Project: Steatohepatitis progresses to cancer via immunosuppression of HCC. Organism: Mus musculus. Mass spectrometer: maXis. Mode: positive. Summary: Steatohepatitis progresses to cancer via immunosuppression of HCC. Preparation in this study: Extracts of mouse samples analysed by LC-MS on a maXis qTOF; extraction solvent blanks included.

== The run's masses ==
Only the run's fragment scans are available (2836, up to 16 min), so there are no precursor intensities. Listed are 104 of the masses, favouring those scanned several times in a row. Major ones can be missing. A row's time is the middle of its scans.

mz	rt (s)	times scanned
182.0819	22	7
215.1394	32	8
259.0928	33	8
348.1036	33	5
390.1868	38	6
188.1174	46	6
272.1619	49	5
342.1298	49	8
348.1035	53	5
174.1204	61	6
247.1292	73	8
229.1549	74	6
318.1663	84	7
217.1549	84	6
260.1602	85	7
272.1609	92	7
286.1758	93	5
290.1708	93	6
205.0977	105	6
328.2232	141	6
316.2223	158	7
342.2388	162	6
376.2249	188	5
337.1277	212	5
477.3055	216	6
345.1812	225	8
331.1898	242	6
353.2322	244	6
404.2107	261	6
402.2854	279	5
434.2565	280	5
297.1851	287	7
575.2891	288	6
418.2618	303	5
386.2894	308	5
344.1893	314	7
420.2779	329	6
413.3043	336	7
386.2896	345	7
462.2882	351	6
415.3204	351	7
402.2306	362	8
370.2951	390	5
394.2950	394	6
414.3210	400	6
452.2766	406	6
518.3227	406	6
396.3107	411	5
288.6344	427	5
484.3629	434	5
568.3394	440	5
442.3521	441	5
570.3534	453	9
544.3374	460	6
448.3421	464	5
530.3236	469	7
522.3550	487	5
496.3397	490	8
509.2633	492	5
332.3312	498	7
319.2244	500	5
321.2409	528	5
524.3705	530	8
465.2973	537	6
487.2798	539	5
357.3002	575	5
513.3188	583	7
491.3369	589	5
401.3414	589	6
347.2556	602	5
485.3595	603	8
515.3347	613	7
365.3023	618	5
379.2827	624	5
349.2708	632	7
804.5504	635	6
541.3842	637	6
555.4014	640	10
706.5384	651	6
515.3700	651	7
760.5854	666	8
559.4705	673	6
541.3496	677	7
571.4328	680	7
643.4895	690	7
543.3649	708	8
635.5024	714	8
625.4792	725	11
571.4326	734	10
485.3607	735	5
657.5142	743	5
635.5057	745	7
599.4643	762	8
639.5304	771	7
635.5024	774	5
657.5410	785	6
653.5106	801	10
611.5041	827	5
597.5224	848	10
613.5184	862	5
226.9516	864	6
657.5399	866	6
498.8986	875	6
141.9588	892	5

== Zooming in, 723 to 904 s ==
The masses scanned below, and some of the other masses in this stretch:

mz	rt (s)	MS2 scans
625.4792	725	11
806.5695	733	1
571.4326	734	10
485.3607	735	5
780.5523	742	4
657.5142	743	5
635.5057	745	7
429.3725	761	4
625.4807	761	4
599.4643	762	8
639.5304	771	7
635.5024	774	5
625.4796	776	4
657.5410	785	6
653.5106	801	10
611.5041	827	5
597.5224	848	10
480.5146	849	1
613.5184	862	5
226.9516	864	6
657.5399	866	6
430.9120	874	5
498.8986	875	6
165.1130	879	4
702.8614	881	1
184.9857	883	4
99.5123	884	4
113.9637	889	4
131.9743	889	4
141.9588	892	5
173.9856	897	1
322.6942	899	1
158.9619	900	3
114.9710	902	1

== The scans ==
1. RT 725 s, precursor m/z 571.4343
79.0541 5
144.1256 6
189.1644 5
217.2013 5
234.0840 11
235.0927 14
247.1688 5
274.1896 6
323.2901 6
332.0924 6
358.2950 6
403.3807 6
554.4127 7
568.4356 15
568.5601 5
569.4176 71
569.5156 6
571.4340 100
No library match. No formula scored well. Low-mass fragments fit 79.0541 C6H7+.

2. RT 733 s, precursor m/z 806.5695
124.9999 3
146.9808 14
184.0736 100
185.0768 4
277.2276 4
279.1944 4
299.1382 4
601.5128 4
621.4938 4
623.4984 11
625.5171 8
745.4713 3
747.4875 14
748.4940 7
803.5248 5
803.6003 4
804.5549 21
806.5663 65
Ion C46H81NO8P+, likely [M+H]+ of C46H80NO8P; structure open. Likely class: Glycerophospholipids.
Peaks: 806.5663 C46H81NO8P+ (precursor); 748.4940 C42H71NO8P+ (loss of C4H10); 279.1944 C17H27O3+; 184.0736 C5H15NO4P+

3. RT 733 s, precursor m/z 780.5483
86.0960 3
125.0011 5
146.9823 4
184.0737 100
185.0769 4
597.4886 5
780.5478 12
Ion C44H79NO8P+, likely [M+H]+ of C44H78NO8P; structure open. Likely class: Glycerophospholipids.
Peaks: 780.5478 C44H79NO8P+ (precursor); 597.4886 C39H65O4+; 184.0737 C5H15NO4P+

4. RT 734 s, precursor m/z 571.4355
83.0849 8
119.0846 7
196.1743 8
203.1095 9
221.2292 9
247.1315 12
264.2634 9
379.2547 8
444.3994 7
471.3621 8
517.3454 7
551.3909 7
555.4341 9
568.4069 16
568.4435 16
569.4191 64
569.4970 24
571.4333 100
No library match. No formula scored well. Low-mass fragments fit 119.0846 C9H11+, 83.0849 C6H11+.

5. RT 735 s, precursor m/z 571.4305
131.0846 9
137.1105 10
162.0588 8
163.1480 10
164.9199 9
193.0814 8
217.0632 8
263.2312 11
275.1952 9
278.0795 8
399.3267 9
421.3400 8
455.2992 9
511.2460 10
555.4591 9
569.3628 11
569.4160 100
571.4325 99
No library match. No formula scored well. Low-mass fragments fit 163.1480 C12H19+, 131.0846 C10H11+.

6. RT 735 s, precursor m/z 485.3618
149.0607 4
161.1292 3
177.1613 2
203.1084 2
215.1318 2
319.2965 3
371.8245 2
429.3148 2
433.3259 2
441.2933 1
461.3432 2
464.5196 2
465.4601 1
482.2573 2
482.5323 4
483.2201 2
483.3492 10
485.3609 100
Ion formula probably C31H49O4+.

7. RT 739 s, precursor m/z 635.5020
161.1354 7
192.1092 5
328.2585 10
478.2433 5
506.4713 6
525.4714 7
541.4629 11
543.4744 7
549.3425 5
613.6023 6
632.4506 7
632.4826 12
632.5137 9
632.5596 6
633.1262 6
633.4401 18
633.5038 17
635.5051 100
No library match. No formula scored well.

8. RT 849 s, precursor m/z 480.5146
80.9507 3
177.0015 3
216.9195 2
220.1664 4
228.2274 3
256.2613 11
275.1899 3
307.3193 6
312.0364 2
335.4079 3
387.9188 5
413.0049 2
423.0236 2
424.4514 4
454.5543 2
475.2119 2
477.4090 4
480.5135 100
Composition C32H66NO+; not identified further. This scan alone may not settle the call.

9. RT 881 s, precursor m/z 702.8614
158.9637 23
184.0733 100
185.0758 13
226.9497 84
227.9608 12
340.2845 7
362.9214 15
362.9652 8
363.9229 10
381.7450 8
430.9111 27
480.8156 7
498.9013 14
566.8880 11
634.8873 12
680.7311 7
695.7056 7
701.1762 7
Reads as salt cluster ion. This scan alone may not settle the call.

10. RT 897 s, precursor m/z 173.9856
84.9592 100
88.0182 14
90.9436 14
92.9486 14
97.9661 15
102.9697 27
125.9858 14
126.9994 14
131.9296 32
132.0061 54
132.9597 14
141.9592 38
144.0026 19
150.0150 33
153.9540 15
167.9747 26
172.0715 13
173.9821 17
Reads as inorganic or metal-containing ion.

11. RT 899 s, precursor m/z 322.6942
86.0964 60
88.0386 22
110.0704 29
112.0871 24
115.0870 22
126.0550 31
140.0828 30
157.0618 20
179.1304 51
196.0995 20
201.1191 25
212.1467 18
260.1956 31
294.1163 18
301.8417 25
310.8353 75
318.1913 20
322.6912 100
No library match. No formula scored well. Low-mass fragments fit 115.0870 C5H11N2O+, 110.0704 C5H8N3+, 88.0386 C3H6NO2+, 86.0964 C5H12N+. Possible markers: 110.0704 (histidine immonium), 86.0964 (leucine or isoleucine immonium).

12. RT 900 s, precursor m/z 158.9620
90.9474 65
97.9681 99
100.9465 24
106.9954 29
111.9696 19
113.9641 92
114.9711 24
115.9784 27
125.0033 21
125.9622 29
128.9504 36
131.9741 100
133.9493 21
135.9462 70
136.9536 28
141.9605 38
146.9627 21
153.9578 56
Reads as salt cluster ion.

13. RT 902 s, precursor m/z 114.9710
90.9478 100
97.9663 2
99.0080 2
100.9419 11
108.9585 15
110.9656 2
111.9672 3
Reads as inorganic or metal-containing ion. This scan alone may not settle the call.

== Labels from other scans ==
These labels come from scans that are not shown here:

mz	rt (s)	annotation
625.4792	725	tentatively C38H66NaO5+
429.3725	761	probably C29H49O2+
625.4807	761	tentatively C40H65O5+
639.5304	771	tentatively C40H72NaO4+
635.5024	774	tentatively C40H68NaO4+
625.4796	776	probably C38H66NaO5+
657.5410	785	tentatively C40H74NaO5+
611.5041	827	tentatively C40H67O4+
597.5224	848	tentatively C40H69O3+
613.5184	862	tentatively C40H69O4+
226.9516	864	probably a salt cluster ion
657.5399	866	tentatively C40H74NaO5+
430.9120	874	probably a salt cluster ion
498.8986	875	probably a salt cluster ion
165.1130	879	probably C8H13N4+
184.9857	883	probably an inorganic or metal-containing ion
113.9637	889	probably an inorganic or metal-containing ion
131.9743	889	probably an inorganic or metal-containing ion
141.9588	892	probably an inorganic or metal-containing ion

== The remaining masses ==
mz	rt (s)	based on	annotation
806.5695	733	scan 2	probably C46H80NO8P [M+H]+
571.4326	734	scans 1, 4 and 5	unlabelled
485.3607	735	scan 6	tentatively C31H49O4+
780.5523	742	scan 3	probably C44H78NO8P [M+H]+
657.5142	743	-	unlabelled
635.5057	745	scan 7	unlabelled
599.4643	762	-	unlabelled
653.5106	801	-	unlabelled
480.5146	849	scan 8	probably C32H66NO+
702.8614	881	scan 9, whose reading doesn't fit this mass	unlabelled
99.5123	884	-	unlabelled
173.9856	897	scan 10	probably an inorganic or metal-containing ion
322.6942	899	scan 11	unlabelled
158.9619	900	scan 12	probably a salt cluster ion
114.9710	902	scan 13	probably an inorganic or metal-containing ion